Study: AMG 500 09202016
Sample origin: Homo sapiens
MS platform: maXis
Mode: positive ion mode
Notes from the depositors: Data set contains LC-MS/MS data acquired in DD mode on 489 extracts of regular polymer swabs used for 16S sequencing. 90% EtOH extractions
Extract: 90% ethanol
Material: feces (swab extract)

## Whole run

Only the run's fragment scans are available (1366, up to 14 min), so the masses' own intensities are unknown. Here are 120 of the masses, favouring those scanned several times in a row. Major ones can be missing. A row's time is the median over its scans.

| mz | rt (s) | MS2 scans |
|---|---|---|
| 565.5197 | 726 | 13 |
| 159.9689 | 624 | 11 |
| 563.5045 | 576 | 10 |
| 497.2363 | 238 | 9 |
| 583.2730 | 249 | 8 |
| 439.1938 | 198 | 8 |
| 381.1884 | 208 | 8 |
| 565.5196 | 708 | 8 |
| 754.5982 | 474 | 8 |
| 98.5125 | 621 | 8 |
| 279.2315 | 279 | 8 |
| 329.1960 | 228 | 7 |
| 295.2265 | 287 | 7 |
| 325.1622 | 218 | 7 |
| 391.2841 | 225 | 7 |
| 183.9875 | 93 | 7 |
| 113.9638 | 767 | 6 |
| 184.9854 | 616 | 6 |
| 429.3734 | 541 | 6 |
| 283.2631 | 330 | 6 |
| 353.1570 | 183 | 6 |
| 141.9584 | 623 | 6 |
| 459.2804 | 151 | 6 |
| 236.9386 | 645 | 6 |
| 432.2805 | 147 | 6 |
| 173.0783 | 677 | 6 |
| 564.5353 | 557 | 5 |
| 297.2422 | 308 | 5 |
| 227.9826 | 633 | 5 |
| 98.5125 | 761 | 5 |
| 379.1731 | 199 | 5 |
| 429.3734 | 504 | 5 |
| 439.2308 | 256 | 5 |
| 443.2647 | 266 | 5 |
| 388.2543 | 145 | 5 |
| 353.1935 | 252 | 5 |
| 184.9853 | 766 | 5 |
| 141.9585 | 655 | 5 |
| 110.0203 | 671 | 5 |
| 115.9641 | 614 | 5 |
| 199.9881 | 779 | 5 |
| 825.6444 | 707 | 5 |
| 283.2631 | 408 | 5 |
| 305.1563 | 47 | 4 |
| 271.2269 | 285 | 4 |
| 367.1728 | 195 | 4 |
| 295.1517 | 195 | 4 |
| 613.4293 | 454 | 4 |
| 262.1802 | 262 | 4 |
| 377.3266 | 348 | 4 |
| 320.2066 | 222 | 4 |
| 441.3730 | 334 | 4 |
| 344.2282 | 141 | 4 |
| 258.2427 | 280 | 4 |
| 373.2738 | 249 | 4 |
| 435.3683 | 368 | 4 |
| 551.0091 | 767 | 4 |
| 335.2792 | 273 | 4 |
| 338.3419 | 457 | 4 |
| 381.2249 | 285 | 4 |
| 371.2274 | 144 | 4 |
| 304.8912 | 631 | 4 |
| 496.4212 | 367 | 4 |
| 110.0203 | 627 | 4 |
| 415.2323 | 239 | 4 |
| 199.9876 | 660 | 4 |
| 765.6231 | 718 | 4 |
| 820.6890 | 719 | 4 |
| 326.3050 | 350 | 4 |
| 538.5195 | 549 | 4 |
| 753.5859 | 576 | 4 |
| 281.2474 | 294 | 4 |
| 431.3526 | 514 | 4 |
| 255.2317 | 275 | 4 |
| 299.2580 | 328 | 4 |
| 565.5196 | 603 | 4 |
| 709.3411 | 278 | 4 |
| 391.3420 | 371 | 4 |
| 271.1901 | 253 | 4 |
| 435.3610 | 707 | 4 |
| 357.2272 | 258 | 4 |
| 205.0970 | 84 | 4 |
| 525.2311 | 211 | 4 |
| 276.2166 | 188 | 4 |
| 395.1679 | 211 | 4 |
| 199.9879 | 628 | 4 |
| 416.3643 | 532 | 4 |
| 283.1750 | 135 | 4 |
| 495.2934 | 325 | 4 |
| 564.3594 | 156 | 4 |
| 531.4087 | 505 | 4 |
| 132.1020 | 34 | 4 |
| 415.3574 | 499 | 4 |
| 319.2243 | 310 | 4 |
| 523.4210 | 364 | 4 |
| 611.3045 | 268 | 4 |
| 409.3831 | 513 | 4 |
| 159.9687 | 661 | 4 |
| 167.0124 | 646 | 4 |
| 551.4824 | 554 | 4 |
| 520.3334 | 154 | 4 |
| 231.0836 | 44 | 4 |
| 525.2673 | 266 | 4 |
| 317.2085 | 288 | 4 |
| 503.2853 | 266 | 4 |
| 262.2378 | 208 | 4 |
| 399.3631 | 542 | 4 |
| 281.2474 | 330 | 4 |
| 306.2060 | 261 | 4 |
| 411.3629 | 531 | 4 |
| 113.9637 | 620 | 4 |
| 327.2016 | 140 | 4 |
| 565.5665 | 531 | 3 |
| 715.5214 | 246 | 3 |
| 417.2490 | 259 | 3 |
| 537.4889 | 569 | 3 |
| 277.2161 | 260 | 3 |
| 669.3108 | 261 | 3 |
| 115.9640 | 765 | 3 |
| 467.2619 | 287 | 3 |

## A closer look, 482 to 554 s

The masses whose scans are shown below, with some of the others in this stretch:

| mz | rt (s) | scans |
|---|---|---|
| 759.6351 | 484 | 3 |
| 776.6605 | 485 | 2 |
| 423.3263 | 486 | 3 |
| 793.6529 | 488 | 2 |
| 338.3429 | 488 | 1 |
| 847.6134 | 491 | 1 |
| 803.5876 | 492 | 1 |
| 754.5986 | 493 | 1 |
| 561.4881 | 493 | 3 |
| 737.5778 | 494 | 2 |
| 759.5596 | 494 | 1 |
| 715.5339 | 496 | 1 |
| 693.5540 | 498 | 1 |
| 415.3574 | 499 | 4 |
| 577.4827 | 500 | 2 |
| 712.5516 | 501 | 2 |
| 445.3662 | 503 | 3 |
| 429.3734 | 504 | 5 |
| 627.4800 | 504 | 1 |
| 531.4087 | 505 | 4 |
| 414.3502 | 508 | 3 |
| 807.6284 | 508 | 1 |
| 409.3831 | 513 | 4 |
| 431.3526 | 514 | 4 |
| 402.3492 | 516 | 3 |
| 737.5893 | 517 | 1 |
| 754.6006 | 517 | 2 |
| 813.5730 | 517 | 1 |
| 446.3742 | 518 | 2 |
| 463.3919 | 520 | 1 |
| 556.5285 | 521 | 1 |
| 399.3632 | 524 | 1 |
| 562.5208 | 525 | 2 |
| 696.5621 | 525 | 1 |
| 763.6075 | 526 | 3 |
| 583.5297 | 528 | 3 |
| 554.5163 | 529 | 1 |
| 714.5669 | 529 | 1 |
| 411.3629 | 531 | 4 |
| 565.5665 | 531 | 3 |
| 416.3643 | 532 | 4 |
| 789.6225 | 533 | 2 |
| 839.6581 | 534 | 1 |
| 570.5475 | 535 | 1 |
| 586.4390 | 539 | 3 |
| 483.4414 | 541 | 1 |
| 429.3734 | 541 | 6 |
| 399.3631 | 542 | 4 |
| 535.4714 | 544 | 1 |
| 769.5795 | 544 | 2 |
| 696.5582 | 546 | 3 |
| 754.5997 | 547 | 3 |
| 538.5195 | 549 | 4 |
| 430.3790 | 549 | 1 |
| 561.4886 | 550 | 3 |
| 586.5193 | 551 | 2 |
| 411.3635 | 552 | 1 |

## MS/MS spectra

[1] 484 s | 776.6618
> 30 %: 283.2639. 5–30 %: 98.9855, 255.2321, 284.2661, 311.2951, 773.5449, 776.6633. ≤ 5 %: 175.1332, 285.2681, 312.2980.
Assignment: Tentative composition C44H90NO9+.
Peak formulas, by exact mass: 776.6633: precursor; 311.2951: C20H39O2+; 283.2639: C18H35O2+; 255.2321: C16H31O2+

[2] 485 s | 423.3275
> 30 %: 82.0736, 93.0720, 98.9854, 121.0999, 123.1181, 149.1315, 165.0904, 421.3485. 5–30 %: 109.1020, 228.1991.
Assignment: Tentative composition C29H43O2+. A better scan would help confirm this. Much of the strong signal is not assigned to this ion.

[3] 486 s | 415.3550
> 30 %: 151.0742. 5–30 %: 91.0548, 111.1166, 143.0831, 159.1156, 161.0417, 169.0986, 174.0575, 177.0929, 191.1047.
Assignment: Fragments with one fitting formula: 111.1166 C8H15+. Formula: undetermined. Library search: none.

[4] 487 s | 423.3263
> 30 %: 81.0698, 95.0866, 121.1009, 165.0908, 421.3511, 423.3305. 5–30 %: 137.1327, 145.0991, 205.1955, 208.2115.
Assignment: Fragments with one fitting formula: 137.1327 C10H17+, 121.1009 C9H13+, 81.0698 C6H9+. Formula: undetermined. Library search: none.

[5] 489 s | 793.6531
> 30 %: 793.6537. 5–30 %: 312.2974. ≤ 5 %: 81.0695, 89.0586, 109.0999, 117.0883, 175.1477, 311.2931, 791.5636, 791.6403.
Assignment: Fragments with one fitting formula: 81.0695 C6H9+. Formula: undetermined. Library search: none.

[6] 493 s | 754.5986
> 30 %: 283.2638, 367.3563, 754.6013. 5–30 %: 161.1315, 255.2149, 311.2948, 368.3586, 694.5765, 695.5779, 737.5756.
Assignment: Tentative composition C47H80NO6+.
Peak formulas, by exact mass: 754.6013: precursor; 694.5765: C45H76NO4+ loss of C2H4O2; 367.3563: C24H47O2+; 311.2948: C20H39O2+; 283.2638: C18H35O2+; 161.1315: C12H17+

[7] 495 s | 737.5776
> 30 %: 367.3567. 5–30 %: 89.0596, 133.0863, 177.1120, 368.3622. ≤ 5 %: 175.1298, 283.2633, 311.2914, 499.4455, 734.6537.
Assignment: Likely formula C40H80O11 ([M+H]+, ion C40H81O11+).
Peak formulas, by exact mass: 367.3567: C24H47O2+; 283.2633: C18H35O2+
Ranked candidates for C40H80O11 [M+H]+: CCCCCCCCCCCCCCCCCCCCCC(=O)OCCOCCOCCOCCOCCOCCOCCOCCOCCO (in silico), p=0.18; not listed, p=0.82

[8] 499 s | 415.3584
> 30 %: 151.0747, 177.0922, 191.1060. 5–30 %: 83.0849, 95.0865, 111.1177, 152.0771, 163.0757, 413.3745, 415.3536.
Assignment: Tentative composition C28H47O2+. A better scan would help confirm this.
Peak formulas, by exact mass: 415.3536: precursor; 191.1060: C12H15O2+; 163.0757: C10H11O2+; 151.0747: C9H11O2+; 111.1177: C8H15+; 83.0849: C6H11+
Ranked candidates for C28H46O2 [M+H]+: CC(=CCCC1(C)CCc2cc(O)c(C)c(C)c2O1)CCCC(C)CCCC(C)C, p=0.13; CC(C)=CCCC(C)CCCC(C)CCCC1(C)CCc2cc(O)c(C)c(C)c2O1, p=0.11; CC(=CCCC(C)CCCC1(C)CCc2cc(O)c(C)c(C)c2O1)CCCC(C)C, p=0.08; CC(=CCCC1(C)CCc2c(C)c(O)cc(C)c2O1)CCCC(C)CCCC(C)C, p=0.06; CC(C)=CCCC(C)CCCC(C)CCCC1(C)CCc2c(C)c(O)cc(C)c2O1, p=0.04; not listed, p=0.58

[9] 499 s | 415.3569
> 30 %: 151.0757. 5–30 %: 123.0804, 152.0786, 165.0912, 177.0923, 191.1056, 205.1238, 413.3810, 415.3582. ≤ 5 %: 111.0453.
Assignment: Tentative composition C28H47O2+. A better scan would help confirm this.
Peak formulas, by exact mass: 415.3582: precursor; 191.1056: C12H15O2+; 165.0912: C10H13O2+; 151.0757: C9H11O2+; 123.0804: C8H11O+
Ranked candidates for C28H46O2 [M+H]+: CC(=CCCC1(C)CCc2cc(O)c(C)c(C)c2O1)CCCC(C)CCCC(C)C, p=0.13; CC(C)=CCCC(C)CCCC(C)CCCC1(C)CCc2cc(O)c(C)c(C)c2O1, p=0.11; CC(=CCCC(C)CCCC1(C)CCc2cc(O)c(C)c(C)c2O1)CCCC(C)C, p=0.08; CC(=CCCC1(C)CCc2c(C)c(O)cc(C)c2O1)CCCC(C)CCCC(C)C, p=0.06; CC(C)=CCCC(C)CCCC(C)CCCC1(C)CCc2c(C)c(O)cc(C)c2O1, p=0.04; not listed, p=0.58

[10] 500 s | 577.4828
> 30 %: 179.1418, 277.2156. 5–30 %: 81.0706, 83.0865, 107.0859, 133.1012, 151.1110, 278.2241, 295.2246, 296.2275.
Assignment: Tentative composition C36H65O5+.
Peak formulas, by exact mass: 277.2156: C18H29O2+; 151.1110: C10H15O+; 133.1012: C10H13+; 107.0859: C8H11+; 81.0706: C6H9+

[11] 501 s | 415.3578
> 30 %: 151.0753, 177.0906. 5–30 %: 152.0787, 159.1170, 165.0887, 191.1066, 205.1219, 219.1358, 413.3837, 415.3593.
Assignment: Tentative composition C28H47O2+. Likely class: Prenol lipids.
Peak formulas, by exact mass: 415.3593: precursor; 205.1219: C13H17O2+; 191.1066: C12H15O2+; 177.0906: C11H13O2+; 159.1170: C12H15+; 151.0753: C9H11O2+
Ranked candidates for C28H46O2 [M+H]+: CC(C)=CCCC(C)CCCC(C)CCCC1(C)CCc2cc(O)c(C)c(C)c2O1, p=0.22; CC(C)=CCCC(C)CCCC(C)CCCC1(C)CCc2c(C)c(O)cc(C)c2O1, p=0.13; not listed, p=0.65

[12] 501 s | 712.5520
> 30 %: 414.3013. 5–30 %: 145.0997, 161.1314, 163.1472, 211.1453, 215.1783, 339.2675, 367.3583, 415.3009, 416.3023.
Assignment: Tentatively CCCCCC=CCC=CCCCCCCCC(=O)OC1CCC2(C)C(CCC3C2CC(O)C2(C)C(C(C)CCC(=O)NCC(=O)O)CCC32)C1 or a related isomer (C44H73NO6, [M+H]+). Likely class: Steroids and steroid derivatives.
Peak formulas, by exact mass: 414.3013: C26H40NO3+; 339.2675: C24H35O+; 163.1472: C12H19+; 161.1314: C12H17+

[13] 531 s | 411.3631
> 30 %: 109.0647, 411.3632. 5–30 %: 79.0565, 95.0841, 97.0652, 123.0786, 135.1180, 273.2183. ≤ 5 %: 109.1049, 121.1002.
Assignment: Tentative composition C29H47O+. A better scan would help confirm this.
Peak formulas, by exact mass: 411.3632: precursor; 121.1002: C9H13+; 109.0647: C7H9O+; 97.0652: C6H9O+
Ranked candidates for C29H46O [M+H]+: Stigmasta-4,22-dien-3-one, CCC(C=CC(C)C1CCC2C3CCC4=CC(=O)CCC4(C)C3CCC12C)C(C)C, p=0.12; C=C(CCC(C)C1CCC2C3CCC4=CC(=O)CCC4(C)C3CCC12C)C(C)(C)C, p=0.07; C=C(C)C(C)(C)CCC(C)C1CCC2C3CCC4=CC(=O)CCC4(C)C3CCC12C, p=0.07; CCC(=CCC(C)C)C(C)C1CCC2C3CCC4=CC(=O)CCC4(C)C3CCC12C, p=0.06; CC=C(CCC(C)C1CCC2C3CCC4=CC(=O)CCC4(C)C3CCC12C)C(C)C, p=0.04; not listed, p=0.64

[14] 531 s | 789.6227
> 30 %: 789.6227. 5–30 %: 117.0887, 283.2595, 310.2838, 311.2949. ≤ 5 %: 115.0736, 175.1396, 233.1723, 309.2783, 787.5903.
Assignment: Formula: undetermined. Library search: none.

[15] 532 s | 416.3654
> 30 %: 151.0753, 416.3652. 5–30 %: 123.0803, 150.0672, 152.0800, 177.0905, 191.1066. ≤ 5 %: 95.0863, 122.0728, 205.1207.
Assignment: Fragments with one fitting formula: 151.0753 C9H11O2+, 123.0803 C8H11O+. Ranked ion formulas (unconfirmed): C24H51NO2P+ 0.10. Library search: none.

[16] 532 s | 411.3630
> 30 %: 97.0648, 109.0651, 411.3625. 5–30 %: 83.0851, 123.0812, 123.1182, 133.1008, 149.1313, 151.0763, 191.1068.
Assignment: Tentative composition C29H47O+. A better scan would help confirm this.

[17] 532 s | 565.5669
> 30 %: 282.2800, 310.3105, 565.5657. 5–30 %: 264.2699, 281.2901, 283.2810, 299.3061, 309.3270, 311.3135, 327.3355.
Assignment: [M+H]+ of C36H72N2O2; probably N-[2-(hexadecanoylamino)ethyl]octadecanamide, CCCCCCCCCCCCCCCCCC(=O)NCCNC(=O)CCCCCCCCCCCCCCC or a near isomer.
Peak formulas, by exact mass: 565.5657: precursor; 310.3105: C20H40NO+; 309.3270: C20H41N2+; 299.3061: C18H39N2O+; 282.2800: C18H36NO+

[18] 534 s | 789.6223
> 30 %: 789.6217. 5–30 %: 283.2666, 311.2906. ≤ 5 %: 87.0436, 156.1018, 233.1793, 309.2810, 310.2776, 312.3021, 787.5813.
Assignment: Fragments with one fitting formula: 156.1018 C8H14NO2+, 87.0436 C4H7O2+. Formula: undetermined. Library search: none.

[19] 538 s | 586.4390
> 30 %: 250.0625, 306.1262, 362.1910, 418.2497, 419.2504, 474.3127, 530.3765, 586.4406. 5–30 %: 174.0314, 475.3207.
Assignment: Likely formula C36H60NO3P ([M+H]+, ion C36H61NO3P+). Likely class: Benzene and substituted derivatives.
Peak formulas, by exact mass: 586.4406: precursor; 530.3765: C32H53NO3P+ loss of C4H8; 475.3207: C28H46NO3P+•; 474.3127: C28H45NO3P+ loss of C8H16; 418.2497: C24H37NO3P+ loss of C12H24; 306.1262: C16H21NO3P+; 250.0625: C12H13NO3P+; 174.0314: C6H9NO3P+

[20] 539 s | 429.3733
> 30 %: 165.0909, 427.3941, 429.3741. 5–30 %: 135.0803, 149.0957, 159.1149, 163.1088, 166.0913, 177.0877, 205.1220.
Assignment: Ion formula C29H49O2+; adduct and structure open.

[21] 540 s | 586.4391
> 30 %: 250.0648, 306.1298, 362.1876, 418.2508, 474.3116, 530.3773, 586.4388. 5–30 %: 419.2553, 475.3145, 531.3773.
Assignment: Likely formula C36H60NO3P ([M+H]+, ion C36H61NO3P+). Likely class: Benzene and substituted derivatives.
Peak formulas, by exact mass: 586.4388: precursor; 530.3773: C32H53NO3P+ loss of C4H8; 474.3116: C28H45NO3P+ loss of C8H16; 418.2508: C24H37NO3P+ loss of C12H24; 362.1876: C20H29NO3P+

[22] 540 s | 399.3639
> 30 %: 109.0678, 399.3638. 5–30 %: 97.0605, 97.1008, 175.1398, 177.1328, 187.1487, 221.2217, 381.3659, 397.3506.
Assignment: Ion formula C28H47O+; adduct and structure open. A better scan would help confirm this.

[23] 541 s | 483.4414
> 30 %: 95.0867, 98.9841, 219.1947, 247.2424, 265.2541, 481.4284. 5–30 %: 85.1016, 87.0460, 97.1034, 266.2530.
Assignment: Likely formula C30H58O4 ([M+H]+, ion C30H59O4+). Much of the strong signal is not assigned to this ion.

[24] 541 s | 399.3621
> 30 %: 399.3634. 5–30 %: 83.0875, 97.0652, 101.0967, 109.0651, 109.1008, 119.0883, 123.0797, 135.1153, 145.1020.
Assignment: Likely formula C28H46O ([M+H]+, ion C28H47O+). Likely class: Steroids and steroid derivatives.
Peak formulas, by exact mass: 399.3634: precursor; 145.1020: C11H13+; 123.0797: C8H11O+; 109.1008: C8H13+; 109.0651: C7H9O+; 101.0967: C6H13O+; 97.0652: C6H9O+
Ranked candidates for C28H46O [M+H]+: CCC(C)CCCC(C)C1CCC2C3CCC4=CC(=O)CCC4(C)C3CCC12C, p=0.21; Dihydrotachysterol, CC1CCC(O)CC1=CC=C1CCCC2(C)C1CCC2C(C)C=CC(C)C(C)C, p=0.07; CC(C)CCCC(C)C1CCC2C3C(C)CC4=CC(=O)CCC4(C)C3CCC12C, p=0.06; campest-4-en-3-one, CC(C)C(C)CCC(C)C1CCC2C3CCC4=CC(=O)CCC4(C)C3CCC12C, p=0.06; CCC(CCCC(C)C)C1CCC2C3CCC4=CC(=O)CCC4(C)C3CCC12C, p=0.04; not listed, p=0.56

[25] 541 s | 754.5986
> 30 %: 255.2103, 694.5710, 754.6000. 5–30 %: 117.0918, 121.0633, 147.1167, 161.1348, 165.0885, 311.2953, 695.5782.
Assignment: Fragments with one fitting formula: 147.1167 C11H15+. Formula: undetermined. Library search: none.

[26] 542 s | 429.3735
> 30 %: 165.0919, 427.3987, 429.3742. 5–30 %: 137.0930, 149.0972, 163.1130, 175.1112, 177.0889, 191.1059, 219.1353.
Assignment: Ion formula C29H49O2+; adduct and structure open.

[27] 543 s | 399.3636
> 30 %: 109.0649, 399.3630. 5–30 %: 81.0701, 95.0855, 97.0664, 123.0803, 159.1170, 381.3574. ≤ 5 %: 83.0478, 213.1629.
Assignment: [M+H]+ of C28H46O; best candidate, uncertain: campest-4-en-3-one, CC(C)C(C)CCC(C)C1CCC2C3CCC4=CC(=O)CCC4(C)C3CCC12C. Likely class: Steroids and steroid derivatives.
Peak formulas, by exact mass: 399.3630: precursor; 213.1629: C16H21+ loss of C12H26O; 159.1170: C12H15+; 123.0803: C8H11O+; 109.0649: C7H9O+; 95.0855: C7H11+; 81.0701: C6H9+
Ranked candidates for C28H46O [M+H]+: campest-4-en-3-one, CC(C)C(C)CCC(C)C1CCC2C3CCC4=CC(=O)CCC4(C)C3CCC12C, p=0.65; CCC(C)CCCC(C)C1CCC2C3CCC4=CC(=O)CCC4(C)C3CCC12C, p=0.03; not listed, p=0.32

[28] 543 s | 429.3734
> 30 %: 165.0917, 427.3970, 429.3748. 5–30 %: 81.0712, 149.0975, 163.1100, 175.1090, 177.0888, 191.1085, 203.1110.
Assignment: Ion formula C29H49O2+; adduct and structure open.

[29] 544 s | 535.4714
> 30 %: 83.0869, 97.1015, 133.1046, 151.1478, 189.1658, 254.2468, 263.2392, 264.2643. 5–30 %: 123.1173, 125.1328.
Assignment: Fragments with one fitting formula: 151.1478 C11H19+, 125.1328 C9H17+, 123.1173 C9H15+, 97.1015 C7H13+. Formula: undetermined. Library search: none.

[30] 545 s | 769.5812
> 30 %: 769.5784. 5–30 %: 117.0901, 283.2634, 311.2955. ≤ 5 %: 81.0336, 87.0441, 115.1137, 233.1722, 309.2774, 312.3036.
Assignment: Fragments with one fitting formula: 87.0441 C4H7O2+, 81.0336 C5H5O+. Formula: undetermined. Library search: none.

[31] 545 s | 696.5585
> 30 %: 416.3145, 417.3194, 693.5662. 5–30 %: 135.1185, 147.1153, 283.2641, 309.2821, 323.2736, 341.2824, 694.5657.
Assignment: Ion formula C44H74NO5+; adduct and structure open. A better scan would help confirm this. Much of the strong signal is not assigned to this ion.

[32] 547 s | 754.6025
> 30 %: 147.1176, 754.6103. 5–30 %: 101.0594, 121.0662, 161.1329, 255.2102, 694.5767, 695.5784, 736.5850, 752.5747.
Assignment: Fragments with one fitting formula: 161.1329 C12H17+, 101.0594 C5H9O2+. Formula: undetermined. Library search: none.

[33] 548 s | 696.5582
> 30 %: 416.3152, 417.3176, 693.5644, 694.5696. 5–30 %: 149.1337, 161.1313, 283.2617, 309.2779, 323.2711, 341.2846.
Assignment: Tentative composition C44H74NO5+. A better scan would help confirm this.

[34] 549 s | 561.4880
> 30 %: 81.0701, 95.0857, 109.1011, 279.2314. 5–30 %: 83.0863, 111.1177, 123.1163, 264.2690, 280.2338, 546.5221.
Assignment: Tentative composition C36H65O4+.
Peak formulas, by exact mass: 279.2314: C18H31O2+; 123.1163: C9H15+; 111.1177: C8H15+; 109.1011: C8H13+; 95.0857: C7H11+; 83.0863: C6H11+; 81.0701: C6H9+

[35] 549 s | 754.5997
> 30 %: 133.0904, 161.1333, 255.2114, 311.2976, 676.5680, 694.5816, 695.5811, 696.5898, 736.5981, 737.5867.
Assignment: Formula: undetermined. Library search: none.

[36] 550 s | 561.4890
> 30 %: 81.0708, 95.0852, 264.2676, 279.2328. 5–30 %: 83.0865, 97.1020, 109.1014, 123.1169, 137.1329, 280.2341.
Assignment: Tentative composition C36H65O4+.

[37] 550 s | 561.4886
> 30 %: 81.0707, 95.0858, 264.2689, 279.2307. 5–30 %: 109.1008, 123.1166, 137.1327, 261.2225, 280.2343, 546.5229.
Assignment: Tentative composition C36H65O4+.
Peak formulas, by exact mass: 279.2307: C18H31O2+; 137.1327: C10H17+; 123.1166: C9H15+; 109.1008: C8H13+; 95.0858: C7H11+; 81.0707: C6H9+

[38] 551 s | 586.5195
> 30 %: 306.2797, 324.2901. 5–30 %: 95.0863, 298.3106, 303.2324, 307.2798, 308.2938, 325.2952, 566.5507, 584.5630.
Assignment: Tentative composition C38H68NO3+.
Peak formulas, by exact mass: 324.2901: C20H38NO2+; 308.2938: C20H38NO+; 306.2797: C20H36NO+; 303.2324: C20H31O2+; 298.3106: C19H40NO+; 95.0863: C7H11+

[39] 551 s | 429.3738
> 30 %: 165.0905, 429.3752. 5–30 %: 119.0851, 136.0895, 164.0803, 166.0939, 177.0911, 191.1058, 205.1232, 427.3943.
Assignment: Ion formula C29H49O2+; adduct and structure open. A better scan would help confirm this.
Peak formulas, by exact mass: 429.3752: precursor; 205.1232: C13H17O2+; 191.1058: C12H15O2+; 177.0911: C11H13O2+; 165.0905: C10H13O2+; 119.0851: C9H11+

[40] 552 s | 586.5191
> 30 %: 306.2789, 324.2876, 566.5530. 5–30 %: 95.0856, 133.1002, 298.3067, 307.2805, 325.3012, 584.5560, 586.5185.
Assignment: Probably Cer 36:2;O2, C36H69NO3, as [M+Na]+. Another ion of the same compound would help confirm this.
Peak formulas, by exact mass: 586.5185: precursor; 324.2876: C18H39NNaO2+; 306.2789: C20H36NO+; 133.1002: C10H13+; 95.0856: C7H11+

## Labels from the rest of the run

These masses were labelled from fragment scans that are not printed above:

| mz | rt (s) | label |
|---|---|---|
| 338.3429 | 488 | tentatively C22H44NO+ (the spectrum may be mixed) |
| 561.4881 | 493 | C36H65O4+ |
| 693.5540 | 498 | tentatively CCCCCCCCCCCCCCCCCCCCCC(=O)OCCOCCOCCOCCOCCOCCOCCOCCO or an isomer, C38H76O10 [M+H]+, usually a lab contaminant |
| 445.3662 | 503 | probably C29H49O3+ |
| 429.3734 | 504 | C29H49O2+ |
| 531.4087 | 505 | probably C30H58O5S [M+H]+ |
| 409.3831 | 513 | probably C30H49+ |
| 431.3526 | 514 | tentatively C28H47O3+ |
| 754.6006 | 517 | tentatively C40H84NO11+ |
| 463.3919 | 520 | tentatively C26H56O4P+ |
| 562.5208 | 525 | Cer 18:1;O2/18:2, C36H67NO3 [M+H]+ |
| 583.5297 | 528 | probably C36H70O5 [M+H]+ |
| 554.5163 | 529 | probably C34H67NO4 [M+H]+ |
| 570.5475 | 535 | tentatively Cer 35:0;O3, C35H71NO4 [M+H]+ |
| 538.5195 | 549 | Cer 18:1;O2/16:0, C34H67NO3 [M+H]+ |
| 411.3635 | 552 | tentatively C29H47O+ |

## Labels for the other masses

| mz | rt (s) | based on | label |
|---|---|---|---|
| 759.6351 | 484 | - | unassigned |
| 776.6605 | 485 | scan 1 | tentatively C44H90NO9+ |
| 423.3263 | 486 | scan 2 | tentatively C29H43O2+ (the spectrum may be mixed) |
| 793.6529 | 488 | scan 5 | unassigned |
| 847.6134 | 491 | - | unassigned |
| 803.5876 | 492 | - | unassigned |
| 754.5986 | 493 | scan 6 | tentatively C47H80NO6+ |
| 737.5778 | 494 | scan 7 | probably C40H80O11 [M+H]+ |
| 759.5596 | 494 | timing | probably [M+Na]+ of the molecule that gives 737.5778 (C40H80O11) |
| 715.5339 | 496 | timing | probably [M+Na]+ of the molecule that gives 693.5540 (C38H76O10), usually a lab contaminant |
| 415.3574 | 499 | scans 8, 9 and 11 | tentatively C28H47O2+ |
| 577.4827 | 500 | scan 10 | tentatively C36H65O5+ |
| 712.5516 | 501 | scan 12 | tentatively CCCCCC=CCC=CCCCCCCCC(=O)OC1CCC2(C)C(CCC3C2CC(O)C2(C)C(C(C)CCC(=O)NCC(=O)O)CCC32)C1 or an isomer, C44H73NO6 [M+H]+ |
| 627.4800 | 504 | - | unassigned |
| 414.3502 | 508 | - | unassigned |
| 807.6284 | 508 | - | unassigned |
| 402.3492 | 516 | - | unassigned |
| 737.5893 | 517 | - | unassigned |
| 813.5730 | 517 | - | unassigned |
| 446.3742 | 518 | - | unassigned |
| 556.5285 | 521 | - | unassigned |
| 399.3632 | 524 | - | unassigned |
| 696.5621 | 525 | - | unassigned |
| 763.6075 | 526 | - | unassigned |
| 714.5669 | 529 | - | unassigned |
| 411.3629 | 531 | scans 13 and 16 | tentatively C29H47O+ |
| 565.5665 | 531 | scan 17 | likely N-[2-(hexadecanoylamino)ethyl]octadecanamide or an isomer, C36H72N2O2 [M+H]+, usually a lab contaminant |
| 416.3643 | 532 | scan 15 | unassigned |
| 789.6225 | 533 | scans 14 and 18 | unassigned |
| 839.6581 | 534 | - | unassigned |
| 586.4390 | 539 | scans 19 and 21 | probably C36H60NO3P [M+H]+ |
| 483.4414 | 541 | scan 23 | probably C30H58O4 [M+H]+ (the spectrum may be mixed) |
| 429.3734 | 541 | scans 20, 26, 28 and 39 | probably C29H49O2+ |
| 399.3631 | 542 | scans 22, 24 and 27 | tentatively campest-4-en-3-one, C28H46O [M+H]+ |
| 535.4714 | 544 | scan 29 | unassigned |
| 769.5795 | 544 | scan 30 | unassigned |
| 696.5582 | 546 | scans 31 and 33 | probably C44H74NO5+ (the spectrum may be mixed) |
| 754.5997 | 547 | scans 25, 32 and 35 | unassigned |
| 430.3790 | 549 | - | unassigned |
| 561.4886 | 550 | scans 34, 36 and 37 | tentatively C36H65O4+ |
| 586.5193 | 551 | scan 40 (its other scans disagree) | likely Cer 36:2;O2, C36H69NO3 [M+Na]+ |

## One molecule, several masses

- At 494 s, 2 masses probably come from one molecule, C40H80O11: 737.5778 [M+H]+ and 759.5596 [M+Na]+.
- At 498 s, 2 masses probably come from one molecule, tentatively CCCCCCCCCCCCCCCCCCCCCC(=O)OCCOCCOCCOCCOCCOCCOCCOCCO or an isomer (C38H76O10), usually a lab contaminant: 693.5540 [M+H]+ and 715.5339 [M+Na]+.